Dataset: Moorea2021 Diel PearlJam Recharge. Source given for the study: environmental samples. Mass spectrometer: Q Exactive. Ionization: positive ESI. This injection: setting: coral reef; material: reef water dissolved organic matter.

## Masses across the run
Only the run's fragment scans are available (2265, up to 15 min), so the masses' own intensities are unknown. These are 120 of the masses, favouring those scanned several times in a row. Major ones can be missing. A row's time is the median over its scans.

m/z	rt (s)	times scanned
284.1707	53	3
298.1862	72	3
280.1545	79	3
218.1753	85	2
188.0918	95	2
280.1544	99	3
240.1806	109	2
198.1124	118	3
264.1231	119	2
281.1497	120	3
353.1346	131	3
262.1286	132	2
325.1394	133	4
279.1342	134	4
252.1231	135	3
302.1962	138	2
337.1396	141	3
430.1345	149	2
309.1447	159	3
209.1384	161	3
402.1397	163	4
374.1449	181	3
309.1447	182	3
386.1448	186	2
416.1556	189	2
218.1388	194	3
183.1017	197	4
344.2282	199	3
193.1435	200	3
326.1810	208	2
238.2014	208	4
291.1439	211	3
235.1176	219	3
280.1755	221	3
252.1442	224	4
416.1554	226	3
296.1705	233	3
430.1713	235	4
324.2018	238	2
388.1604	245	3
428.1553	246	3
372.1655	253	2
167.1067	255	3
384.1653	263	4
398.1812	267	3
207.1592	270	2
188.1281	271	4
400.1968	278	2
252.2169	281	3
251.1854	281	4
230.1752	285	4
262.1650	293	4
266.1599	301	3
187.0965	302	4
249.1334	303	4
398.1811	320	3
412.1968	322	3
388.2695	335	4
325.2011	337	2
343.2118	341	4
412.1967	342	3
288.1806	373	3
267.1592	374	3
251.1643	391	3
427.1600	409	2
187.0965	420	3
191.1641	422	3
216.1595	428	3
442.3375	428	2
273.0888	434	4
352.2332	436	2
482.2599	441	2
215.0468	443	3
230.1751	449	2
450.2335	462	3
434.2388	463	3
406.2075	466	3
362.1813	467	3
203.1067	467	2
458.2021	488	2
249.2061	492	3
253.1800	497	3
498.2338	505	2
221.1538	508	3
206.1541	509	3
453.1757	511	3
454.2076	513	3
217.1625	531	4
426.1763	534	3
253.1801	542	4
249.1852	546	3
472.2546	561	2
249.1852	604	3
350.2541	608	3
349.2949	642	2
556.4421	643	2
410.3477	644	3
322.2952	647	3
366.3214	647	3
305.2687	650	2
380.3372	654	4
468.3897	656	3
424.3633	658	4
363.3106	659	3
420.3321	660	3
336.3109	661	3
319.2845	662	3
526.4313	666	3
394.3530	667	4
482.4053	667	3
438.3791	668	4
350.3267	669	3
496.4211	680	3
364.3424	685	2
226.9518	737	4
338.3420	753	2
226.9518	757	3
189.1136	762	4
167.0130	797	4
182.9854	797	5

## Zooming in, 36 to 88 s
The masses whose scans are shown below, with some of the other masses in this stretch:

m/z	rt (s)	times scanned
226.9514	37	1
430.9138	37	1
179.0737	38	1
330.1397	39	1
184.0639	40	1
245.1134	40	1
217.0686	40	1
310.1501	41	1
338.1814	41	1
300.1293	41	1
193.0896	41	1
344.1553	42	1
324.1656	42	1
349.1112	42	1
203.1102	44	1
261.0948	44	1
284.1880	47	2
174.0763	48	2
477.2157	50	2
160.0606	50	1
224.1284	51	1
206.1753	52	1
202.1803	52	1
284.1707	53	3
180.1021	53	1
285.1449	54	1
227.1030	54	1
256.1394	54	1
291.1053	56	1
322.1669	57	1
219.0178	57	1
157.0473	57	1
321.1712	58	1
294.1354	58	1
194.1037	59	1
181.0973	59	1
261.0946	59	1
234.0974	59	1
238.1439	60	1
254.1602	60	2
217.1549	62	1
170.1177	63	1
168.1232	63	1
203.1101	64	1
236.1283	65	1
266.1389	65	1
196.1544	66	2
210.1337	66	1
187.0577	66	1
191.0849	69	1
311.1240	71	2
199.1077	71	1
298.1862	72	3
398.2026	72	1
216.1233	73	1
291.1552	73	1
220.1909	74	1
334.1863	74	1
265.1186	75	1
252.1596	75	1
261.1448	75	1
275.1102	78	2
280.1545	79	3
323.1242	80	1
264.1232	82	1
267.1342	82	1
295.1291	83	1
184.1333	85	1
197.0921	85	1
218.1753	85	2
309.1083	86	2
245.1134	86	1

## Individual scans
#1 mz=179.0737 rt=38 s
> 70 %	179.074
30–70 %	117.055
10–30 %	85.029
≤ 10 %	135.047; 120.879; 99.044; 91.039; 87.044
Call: Ion formula C7H15O3S+; adduct and structure open. Confidence 0.95.
Peaks: m/z 85.029 C4H5O2+ | m/z 87.044 C4H7O2+ (loss of C3H8OS) | m/z 91.039 C3H7O3+ (loss of C4H8S) | m/z 99.044 C5H7O2+ | m/z 117.055 C5H9O3+ (loss of C2H6S) | m/z 135.047 C5H11O2S+ (loss of C2H4O) | m/z 179.074 C7H15O3S+ (precursor)
Possible structures for C7H15O3S [M]+ (probability): 0.14 C[S+](C)CCC(=O)OCCO (in silico) | 0.06 C[S+](C)CC1OCC(O)C1O | 0.80 not listed

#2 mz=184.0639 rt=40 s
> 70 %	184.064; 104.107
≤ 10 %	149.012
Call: Ion formula probably C5H14NO4S+. The call may need more than this one scan. Confidence 0.84.
Peaks: m/z 104.107 C5H14NO+ (loss of SO3) | m/z 184.064 C5H14NO4S+ (precursor)
Possible structures for C5H13NO4S [M+H]+ (probability): 0.44 choline sulfate, C[N+](C)(C)CCOS(=O)(=O)[O-] | 0.04 CCCNCCOS(=O)(=O)O (in silico) | 0.52 not listed

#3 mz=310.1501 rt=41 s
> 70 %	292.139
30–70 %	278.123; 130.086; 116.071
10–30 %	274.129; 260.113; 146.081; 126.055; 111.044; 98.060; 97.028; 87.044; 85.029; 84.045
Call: Ion formula C12H24NO8+; adduct and structure open. Confidence 1.00.
Peaks: m/z 84.045 C4H6NO+ | m/z 85.029 C4H5O2+ | m/z 87.044 C4H7O2+ | m/z 97.028 C5H5O2+ | m/z 98.060 C5H8NO+ | m/z 111.044 C6H7O2+ | m/z 116.071 C5H10NO2+ | m/z 126.055 C6H8NO2+ | m/z 130.086 C6H12NO2+ | m/z 146.081 C6H12NO3+ | m/z 260.113 C11H18NO6+ | m/z 274.129 C12H20NO6+ (loss of 2 H2O) | m/z 278.123 C11H20NO7+ (loss of CH4O) | m/z 292.139 C12H22NO7+ (loss of H2O)

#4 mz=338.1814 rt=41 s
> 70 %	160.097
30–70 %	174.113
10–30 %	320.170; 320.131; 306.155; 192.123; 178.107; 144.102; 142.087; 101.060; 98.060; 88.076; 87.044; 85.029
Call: Ion formula C14H28NO8+; adduct and structure open. Confidence 0.99.
Peaks: m/z 85.029 C4H5O2+ | m/z 87.044 C4H7O2+ | m/z 88.076 C4H10NO+ | m/z 98.060 C5H8NO+ | m/z 101.060 C5H9O2+ | m/z 142.087 C7H12NO2+ | m/z 144.102 C7H14NO2+ | m/z 160.097 C7H14NO3+ | m/z 174.113 C8H16NO3+ | m/z 178.107 C7H16NO4+ | m/z 192.123 C8H18NO4+ | m/z 306.155 C13H24NO7+ (loss of CH4O) | m/z 320.170 C14H26NO7+ (loss of H2O)

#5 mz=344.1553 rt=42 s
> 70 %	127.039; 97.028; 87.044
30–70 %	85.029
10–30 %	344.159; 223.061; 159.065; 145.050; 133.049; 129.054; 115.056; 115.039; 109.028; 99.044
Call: Likely formula C12H22O10 ([M+NH4]+, ion C12H26NO10+). Confidence 1.00.
Peaks: m/z 85.029 C4H5O2+ | m/z 87.044 C4H7O2+ | m/z 97.028 C5H5O2+ | m/z 99.044 C5H7O2+ | m/z 109.028 C6H5O2+ | m/z 115.039 C5H7O3+ | m/z 127.039 C6H7O3+ | m/z 129.054 C6H9O3+ | m/z 133.049 C5H9O4+ | m/z 145.050 C6H9O4+ | m/z 159.065 C7H11O4+ | m/z 344.159 C12H26NO10+ (precursor)

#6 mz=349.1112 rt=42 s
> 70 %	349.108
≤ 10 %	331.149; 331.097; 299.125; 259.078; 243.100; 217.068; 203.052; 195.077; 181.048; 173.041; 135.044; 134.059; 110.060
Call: Comes out with scan 5, and the two masses fit one molecule, C12H22O10, as [M+NH4]+ there and [M+Na]+ here. Without that clue: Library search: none. No formula scored well. By mass alone: 110.060 C6H8NO+.

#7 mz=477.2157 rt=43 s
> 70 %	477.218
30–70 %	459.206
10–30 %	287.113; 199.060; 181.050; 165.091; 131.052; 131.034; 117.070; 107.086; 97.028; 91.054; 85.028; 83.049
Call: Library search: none. No formula scored well. Losses from the precursor: H2O to 459.206. By mass alone: 165.091 C10H13O2+, 131.034 C5H7O4+, 117.070 C9H9+, 107.086 C8H11+, 97.028 C5H5O2+, 91.054 C7H7+, 85.028 C4H5O2+, 83.049 C5H7O+. Commonly read as 91.054 (benzyl or tropylium), though other structures fit.

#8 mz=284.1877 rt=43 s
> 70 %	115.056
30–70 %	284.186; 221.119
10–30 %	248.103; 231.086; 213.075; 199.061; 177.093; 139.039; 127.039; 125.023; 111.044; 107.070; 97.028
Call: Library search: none. No formula scored well. By mass alone: 107.070 C4H11O3+.

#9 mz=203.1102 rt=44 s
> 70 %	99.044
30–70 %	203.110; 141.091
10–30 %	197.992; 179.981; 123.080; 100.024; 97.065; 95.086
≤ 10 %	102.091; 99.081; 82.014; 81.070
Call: Ion formula probably C10H19O2S+. Confidence 0.82.
Peaks: m/z 81.070 C6H9+ | m/z 95.086 C7H11+ | m/z 97.065 C6H9O+ | m/z 99.044 C5H7O2+ | m/z 99.081 C6H11O+ | m/z 123.080 C8H11O+ | m/z 141.091 C8H13O2+ (loss of C2H6S) | m/z 203.110 C10H19O2S+ (precursor)

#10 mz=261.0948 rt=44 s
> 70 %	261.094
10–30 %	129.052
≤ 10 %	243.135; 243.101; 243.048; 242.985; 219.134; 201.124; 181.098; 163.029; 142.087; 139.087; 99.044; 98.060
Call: Ion formula C9H18NaO7+; adduct and structure open. This scan alone may not settle the call.

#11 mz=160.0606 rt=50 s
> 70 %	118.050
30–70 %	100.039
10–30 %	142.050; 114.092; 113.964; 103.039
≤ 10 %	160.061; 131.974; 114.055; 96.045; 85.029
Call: Ion formula C6H10NO4+; adduct and structure open. Confidence 1.00.
Peaks: m/z 85.029 C4H5O2+ (loss of C2H5NO2) | m/z 96.045 C5H6NO+ (loss of CH2O2 + H2O) | m/z 100.039 C4H6NO2+ (loss of C2H4O2) | m/z 103.039 C4H7O3+ (loss of C2H3NO) | m/z 114.055 C5H8NO2+ (loss of CH2O2) | m/z 118.050 C4H8NO3+ (loss of C2H2O) | m/z 142.050 C6H8NO3+ (loss of H2O) | m/z 160.061 C6H10NO4+ (precursor)

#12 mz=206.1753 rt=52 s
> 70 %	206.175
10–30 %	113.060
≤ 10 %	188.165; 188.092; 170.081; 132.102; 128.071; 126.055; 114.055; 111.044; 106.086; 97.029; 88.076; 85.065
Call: Likely formula C10H23NO3 ([M+H]+, ion C10H24NO3+). Confidence 0.81.
Peaks: m/z 85.065 C5H9O+ | m/z 88.076 C4H10NO+ | m/z 106.086 C4H12NO2+ | m/z 113.060 C6H9O2+ | m/z 132.102 C6H14NO2+ (loss of C4H10O) | m/z 188.165 C10H22NO2+ (loss of H2O) | m/z 206.175 C10H24NO3+ (precursor)

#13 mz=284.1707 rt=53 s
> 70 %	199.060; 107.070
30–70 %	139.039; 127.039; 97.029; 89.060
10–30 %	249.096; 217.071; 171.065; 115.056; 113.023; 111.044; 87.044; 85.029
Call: Ion formula probably C11H26NO7+. This ion alone may not settle the call. Confidence 0.70.
Peaks: m/z 85.029 C4H5O2+ | m/z 87.044 C4H7O2+ | m/z 89.060 C4H9O2+ | m/z 97.029 C5H5O2+ | m/z 107.070 C4H11O3+ | m/z 111.044 C6H7O2+ | m/z 113.023 C5H5O3+ | m/z 127.039 C6H7O3+ | m/z 139.039 C7H7O3+ | m/z 171.065 C8H11O4+

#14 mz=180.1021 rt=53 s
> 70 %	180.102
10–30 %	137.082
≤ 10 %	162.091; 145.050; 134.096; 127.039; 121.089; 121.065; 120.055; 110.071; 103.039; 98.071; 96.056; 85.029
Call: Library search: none. No formula scored well. Losses from the precursor: H2O to 162.091, CH2O2 to 134.096. By mass alone: 162.091 C10H12NO+, 137.082 C6H9N4+, 121.065 C8H9O+, 120.055 C6H6N3+, 110.071 C5H8N3+, 85.029 C4H5O2+.

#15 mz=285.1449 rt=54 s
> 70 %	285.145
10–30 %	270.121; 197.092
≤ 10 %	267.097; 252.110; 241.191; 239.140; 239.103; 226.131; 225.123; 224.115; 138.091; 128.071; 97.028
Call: Ion formula C13H21N2O5+; adduct and structure open. Confidence 1.00.
Peaks: m/z 97.028 C5H5O2+ | m/z 128.071 C6H10NO2+ | m/z 138.091 C8H12NO+ | m/z 197.092 C9H13N2O3+ (loss of C4H8O2) | m/z 224.115 C11H16N2O3+• | m/z 225.123 C11H17N2O3+ (loss of C2H4O2) | m/z 226.131 C11H18N2O3+• | m/z 239.103 C11H15N2O4+ (loss of C2H6O) | m/z 239.140 C12H19N2O3+ (loss of CH2O2) | m/z 252.110 C12H16N2O4+• | m/z 270.121 C12H18N2O5+• | m/z 285.145 C13H21N2O5+ (precursor)

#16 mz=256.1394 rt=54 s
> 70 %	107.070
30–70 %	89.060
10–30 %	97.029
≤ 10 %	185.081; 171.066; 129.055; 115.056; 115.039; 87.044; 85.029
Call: Likely formula C9H18O7 ([M+NH4]+, ion C9H22NO7+). Confidence 0.99.
Peaks: m/z 85.029 C4H5O2+ | m/z 87.044 C4H7O2+ | m/z 89.060 C4H9O2+ | m/z 97.029 C5H5O2+ | m/z 107.070 C4H11O3+ | m/z 115.039 C5H7O3+ | m/z 129.055 C6H9O3+ | m/z 171.066 C8H11O4+ | m/z 185.081 C9H13O4+

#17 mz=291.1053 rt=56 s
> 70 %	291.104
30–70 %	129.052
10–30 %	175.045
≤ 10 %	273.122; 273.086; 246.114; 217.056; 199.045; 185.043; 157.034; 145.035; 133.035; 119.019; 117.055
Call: Ion formula probably C10H20NaO8+. This scan alone may not settle the call. Confidence 0.88.
Peaks: m/z 117.055 C5H9O3+ | m/z 129.052 C4H10NaO3+ | m/z 185.043 C6H10NaO5+ | m/z 199.045 C5H11O8+ (loss of C5H9Na) | m/z 291.104 C10H20NaO8+ (precursor)
Possible structures for C10H20O8 [M+Na]+ (probability): 0.08 OCCOCCOC1OC(CO)C(O)C(O)C1O | 0.04 OCC(O)CCOC1OC(CO)C(O)C(O)C1O | 0.88 not listed

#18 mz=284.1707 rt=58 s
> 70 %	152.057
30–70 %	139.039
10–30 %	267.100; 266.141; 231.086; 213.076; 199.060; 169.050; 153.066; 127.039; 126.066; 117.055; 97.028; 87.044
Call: Ion formula probably C11H26NO7+. This ion alone may not settle the call.

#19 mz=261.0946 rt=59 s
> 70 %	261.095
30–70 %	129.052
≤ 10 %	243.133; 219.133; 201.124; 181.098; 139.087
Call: Comes out with scan 16, and together they fit one molecule, C9H18O7, as [M+NH4]+ there and [M+Na]+ here. So this ion is probably C9H18NaO7+.
Peaks: m/z 129.052 C4H10NaO3+ | m/z 261.095 C9H18NaO7+ (precursor)

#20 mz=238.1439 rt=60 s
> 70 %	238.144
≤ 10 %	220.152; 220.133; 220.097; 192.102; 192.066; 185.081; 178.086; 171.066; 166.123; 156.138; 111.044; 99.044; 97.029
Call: Ion formula probably C13H20NO3+. Confidence 0.52.
Peaks: m/z 97.029 C5H5O2+ | m/z 99.044 C5H7O2+ | m/z 111.044 C6H7O2+ | m/z 156.138 C9H18NO+ (loss of C4H2O2) | m/z 166.123 C10H16NO+ (loss of C3H4O2) | m/z 178.086 C10H12NO2+ (loss of C3H8O) | m/z 192.102 C11H14NO2+ (loss of C2H6O) | m/z 220.133 C13H18NO2+ (loss of H2O) | m/z 238.144 C13H20NO3+ (precursor)

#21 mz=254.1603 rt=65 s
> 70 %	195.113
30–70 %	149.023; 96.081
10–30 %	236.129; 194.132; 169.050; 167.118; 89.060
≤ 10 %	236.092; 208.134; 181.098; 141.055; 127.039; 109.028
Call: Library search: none. No formula scored well. By mass alone: 167.118 C9H15N2O+, 89.060 C4H9O2+. Commonly read as 89.060 (polyethylene glycol unit), though other structures fit.

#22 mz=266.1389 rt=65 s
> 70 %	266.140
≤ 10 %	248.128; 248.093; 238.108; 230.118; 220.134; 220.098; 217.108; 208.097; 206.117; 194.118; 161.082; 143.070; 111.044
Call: Ion formula C14H20NO4+; adduct and structure open. Confidence 0.96.
Peaks: m/z 111.044 C6H7O2+ | m/z 143.070 C7H11O3+ | m/z 161.082 C7H13O4+ | m/z 194.118 C11H16NO2+ (loss of C3H4O2) | m/z 208.097 C11H14NO3+ (loss of C3H6O) | m/z 220.134 C13H18NO2+ (loss of CH2O2) | m/z 230.118 C14H16NO2+ (loss of 2 H2O) | m/z 238.108 C12H16NO4+ (loss of C2H4) | m/z 248.128 C14H18NO3+ (loss of H2O) | m/z 266.140 C14H20NO4+ (precursor)

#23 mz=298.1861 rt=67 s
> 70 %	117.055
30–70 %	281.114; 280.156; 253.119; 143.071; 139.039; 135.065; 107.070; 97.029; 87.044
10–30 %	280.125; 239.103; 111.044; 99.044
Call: Ion formula probably C12H28NO7+. Confidence 0.54.
Peaks: m/z 87.044 C4H7O2+ | m/z 97.029 C5H5O2+ | m/z 99.044 C5H7O2+ | m/z 107.070 C4H11O3+ | m/z 111.044 C6H7O2+ | m/z 117.055 C5H9O3+ | m/z 135.065 C5H11O4+ | m/z 139.039 C7H7O3+ | m/z 143.071 C7H11O3+

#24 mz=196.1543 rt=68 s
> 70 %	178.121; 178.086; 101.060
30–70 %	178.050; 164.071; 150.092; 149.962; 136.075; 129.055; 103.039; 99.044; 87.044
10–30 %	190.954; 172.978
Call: Ion formula probably C8H22NO4+. This scan alone may not settle the call.

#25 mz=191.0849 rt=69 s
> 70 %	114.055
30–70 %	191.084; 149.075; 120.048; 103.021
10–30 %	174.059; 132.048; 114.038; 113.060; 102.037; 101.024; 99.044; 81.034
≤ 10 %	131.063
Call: Likely formula C7H14N2O2S ([M+H]+, ion C7H15N2O2S+). Confidence 0.87.
Peaks: m/z 81.034 C5H5O+ | m/z 99.044 C5H7O2+ (loss of C2H8N2S) | m/z 102.037 C4H8NS+ (loss of C3H7NO2) | m/z 103.021 C4H7OS+ (loss of C3H8N2O) | m/z 113.060 C6H9O2+ (loss of CH6N2S) | m/z 114.038 C5H8NS+ (loss of C2H7NO2) | m/z 114.055 C5H8NO2+ (loss of C2H7NS) | m/z 120.048 C4H10NOS+ (loss of C3H5NO) | m/z 131.063 C5H11N2S+ (loss of C2H4O2) | m/z 132.048 C5H10NOS+ (loss of C2H5NO) | m/z 149.075 C5H13N2OS+ (loss of C2H2O) | m/z 174.059 C7H12NO2S+ (loss of NH3) | m/z 191.084 C7H15N2O2S+ (precursor)
Possible structures for C7H14N2O2S [M+H]+ (probability): 0.20 S-[2-(3-aminopropanoylamino)ethyl] ethanethioate, CC(=O)SCCNC(=O)CCN | 0.04 CC(=O)NCCC(=O)SCCN (in silico) | 0.76 not listed

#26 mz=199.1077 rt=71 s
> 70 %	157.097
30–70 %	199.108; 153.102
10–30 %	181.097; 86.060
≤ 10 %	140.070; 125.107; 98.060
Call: Ion formula C9H15N2O3+; adduct and structure open. Confidence 1.00.
Peaks: m/z 86.060 C4H8NO+ | m/z 98.060 C5H8NO+ | m/z 125.107 C7H13N2+ (loss of C2H2O3) | m/z 140.070 C7H10NO2+ (loss of C2H5NO) | m/z 153.102 C8H13N2O+ (loss of CH2O2) | m/z 157.097 C7H13N2O2+ (loss of C2H2O) | m/z 181.097 C9H13N2O2+ (loss of H2O) | m/z 199.108 C9H15N2O3+ (precursor)

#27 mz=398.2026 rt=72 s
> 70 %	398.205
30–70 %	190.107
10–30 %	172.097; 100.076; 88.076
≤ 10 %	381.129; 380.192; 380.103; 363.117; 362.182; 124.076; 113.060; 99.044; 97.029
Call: Ion formula probably C16H32NO10+. Confidence 0.67.
Peaks: m/z 88.076 C4H10NO+ | m/z 97.029 C5H5O2+ | m/z 99.044 C5H7O2+ | m/z 100.076 C5H10NO+ | m/z 113.060 C6H9O2+ | m/z 124.076 C7H10NO+ | m/z 172.097 C8H14NO3+ | m/z 190.107 C8H16NO4+ | m/z 362.182 C16H28NO8+ (loss of 2 H2O) | m/z 380.192 C16H30NO9+ (loss of H2O) | m/z 398.205 C16H32NO10+ (precursor)

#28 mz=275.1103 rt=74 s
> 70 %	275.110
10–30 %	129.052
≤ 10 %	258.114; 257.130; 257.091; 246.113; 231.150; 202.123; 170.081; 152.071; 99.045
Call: Likely formula C10H20O7 ([M+Na]+, ion C10H20NaO7+). Confidence 0.94.
Peaks: m/z 99.045 C5H7O2+ | m/z 129.052 C4H10NaO3+ | m/z 275.110 C10H20NaO7+ (precursor)
Possible structures for C10H20O7 [M+Na]+ (probability): 0.07 CC(O)C(CO)OC1OC(C)C(O)C(O)C1O (in silico) | 0.04 CC1OC(OCCOCCO)C(O)C(O)C1O (in silico) | 0.89 not listed

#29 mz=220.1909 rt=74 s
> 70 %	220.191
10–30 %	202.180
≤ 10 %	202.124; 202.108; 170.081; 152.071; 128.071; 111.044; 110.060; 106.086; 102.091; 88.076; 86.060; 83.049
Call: Ion formula C11H26NO3+; adduct and structure open. Confidence 0.97.
Peaks: m/z 83.049 C5H7O+ | m/z 86.060 C4H8NO+ | m/z 88.076 C4H10NO+ | m/z 102.091 C5H12NO+ | m/z 106.086 C4H12NO2+ | m/z 202.180 C11H24NO2+ (loss of H2O) | m/z 220.191 C11H26NO3+ (precursor)

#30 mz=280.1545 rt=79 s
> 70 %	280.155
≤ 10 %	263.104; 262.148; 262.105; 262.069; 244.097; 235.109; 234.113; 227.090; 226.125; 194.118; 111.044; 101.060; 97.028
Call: Ion formula probably C15H22NO4+.

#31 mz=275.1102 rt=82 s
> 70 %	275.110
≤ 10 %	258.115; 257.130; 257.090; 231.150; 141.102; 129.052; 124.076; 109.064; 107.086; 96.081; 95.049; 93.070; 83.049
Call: Likely formula C10H20O7 ([M+Na]+, ion C10H20NaO7+). This scan alone may not settle the call. Confidence 0.92.
Peaks: m/z 83.049 C5H7O+ | m/z 93.070 C7H9+ | m/z 95.049 C6H7O+ | m/z 107.086 C8H11+ | m/z 109.064 C7H9O+ | m/z 129.052 C4H10NaO3+ | m/z 275.110 C10H20NaO7+ (precursor)

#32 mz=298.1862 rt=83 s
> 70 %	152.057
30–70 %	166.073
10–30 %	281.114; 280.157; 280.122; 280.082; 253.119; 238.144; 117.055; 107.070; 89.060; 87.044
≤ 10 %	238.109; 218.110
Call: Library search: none. No formula scored well. By mass alone: 166.073 C6H8N5O+, 107.070 C4H11O3+, 89.060 C4H9O2+, 87.044 C4H7O2+.

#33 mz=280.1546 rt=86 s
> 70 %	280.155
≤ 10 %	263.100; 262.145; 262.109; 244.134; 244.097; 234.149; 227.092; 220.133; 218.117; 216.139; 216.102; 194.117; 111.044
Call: Ion formula C15H22NO4+; adduct and structure open. Confidence 0.93.
Peaks: m/z 111.044 C6H7O2+ | m/z 194.117 C11H16NO2+ (loss of C4H6O2) | m/z 216.102 C13H14NO2+ | m/z 216.139 C14H18NO+ (loss of CH2O2 + H2O) | m/z 218.117 C13H16NO2+ (loss of C2H6O2) | m/z 220.133 C13H18NO2+ (loss of C2H4O2) | m/z 234.149 C14H20NO2+ (loss of CH2O2) | m/z 280.155 C15H22NO4+ (precursor)

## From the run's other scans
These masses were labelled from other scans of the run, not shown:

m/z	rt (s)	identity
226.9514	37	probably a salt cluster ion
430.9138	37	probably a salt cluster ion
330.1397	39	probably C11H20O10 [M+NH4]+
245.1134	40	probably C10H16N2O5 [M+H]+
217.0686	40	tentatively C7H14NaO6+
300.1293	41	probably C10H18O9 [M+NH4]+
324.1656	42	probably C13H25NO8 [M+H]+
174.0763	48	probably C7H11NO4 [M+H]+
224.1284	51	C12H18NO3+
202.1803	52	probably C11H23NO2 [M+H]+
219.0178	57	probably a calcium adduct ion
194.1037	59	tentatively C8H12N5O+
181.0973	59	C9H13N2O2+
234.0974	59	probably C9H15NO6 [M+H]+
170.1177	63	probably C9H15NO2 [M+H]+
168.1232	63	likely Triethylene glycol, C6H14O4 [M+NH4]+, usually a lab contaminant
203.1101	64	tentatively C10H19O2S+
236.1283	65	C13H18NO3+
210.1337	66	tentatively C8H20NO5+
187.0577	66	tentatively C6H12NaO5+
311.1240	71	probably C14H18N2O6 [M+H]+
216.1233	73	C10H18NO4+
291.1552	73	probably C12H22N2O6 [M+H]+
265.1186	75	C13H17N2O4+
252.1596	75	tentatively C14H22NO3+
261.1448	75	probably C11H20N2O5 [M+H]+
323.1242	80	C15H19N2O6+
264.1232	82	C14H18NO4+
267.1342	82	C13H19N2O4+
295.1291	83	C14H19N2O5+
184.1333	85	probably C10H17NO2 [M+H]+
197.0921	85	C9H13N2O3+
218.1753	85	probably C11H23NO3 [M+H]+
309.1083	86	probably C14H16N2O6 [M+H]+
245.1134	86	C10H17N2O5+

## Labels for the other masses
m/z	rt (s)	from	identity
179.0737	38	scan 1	C7H15O3S+
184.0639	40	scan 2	tentatively C5H14NO4S+
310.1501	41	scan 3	C12H24NO8+
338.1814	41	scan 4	C14H28NO8+
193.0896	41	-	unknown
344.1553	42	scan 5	probably C12H22O10 [M+NH4]+
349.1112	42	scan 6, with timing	probably [M+Na]+ of the molecule that gives 344.1553 (C12H22O10)
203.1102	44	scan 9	tentatively C10H19O2S+
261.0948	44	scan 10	probably C9H18NaO7+
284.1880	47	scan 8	unknown
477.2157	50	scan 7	unknown
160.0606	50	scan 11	C6H10NO4+
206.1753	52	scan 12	probably C10H23NO3 [M+H]+
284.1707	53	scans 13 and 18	tentatively C11H26NO7+
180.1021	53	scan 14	unknown
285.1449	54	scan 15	C13H21N2O5+
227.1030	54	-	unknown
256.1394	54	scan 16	probably C9H18O7 [M+NH4]+
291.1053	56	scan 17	tentatively C10H20NaO8+
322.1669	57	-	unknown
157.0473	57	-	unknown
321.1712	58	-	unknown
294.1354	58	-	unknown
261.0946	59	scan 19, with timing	probably [M+Na]+ of the molecule that gives 256.1394 (C9H18O7)
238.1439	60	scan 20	tentatively C13H20NO3+
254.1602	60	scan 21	unknown
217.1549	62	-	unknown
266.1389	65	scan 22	C14H20NO4+
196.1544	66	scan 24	tentatively C8H22NO4+
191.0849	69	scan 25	probably C7H14N2O2S [M+H]+
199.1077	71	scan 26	C9H15N2O3+
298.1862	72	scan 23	tentatively C12H28NO7+
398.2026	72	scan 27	tentatively C16H32NO10+
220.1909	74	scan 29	C11H26NO3+
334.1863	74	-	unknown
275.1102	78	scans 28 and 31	probably C10H20O7 [M+Na]+
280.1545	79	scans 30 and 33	tentatively C15H22NO4+

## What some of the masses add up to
- At 42 s, 2 masses probably come from one molecule, C12H22O10: 344.1553 [M+NH4]+ and 349.1112 [M+Na]+.
- At 54 s, 2 masses probably come from one molecule, C9H18O7: 256.1394 [M+NH4]+ and 261.0946 [M+Na]+.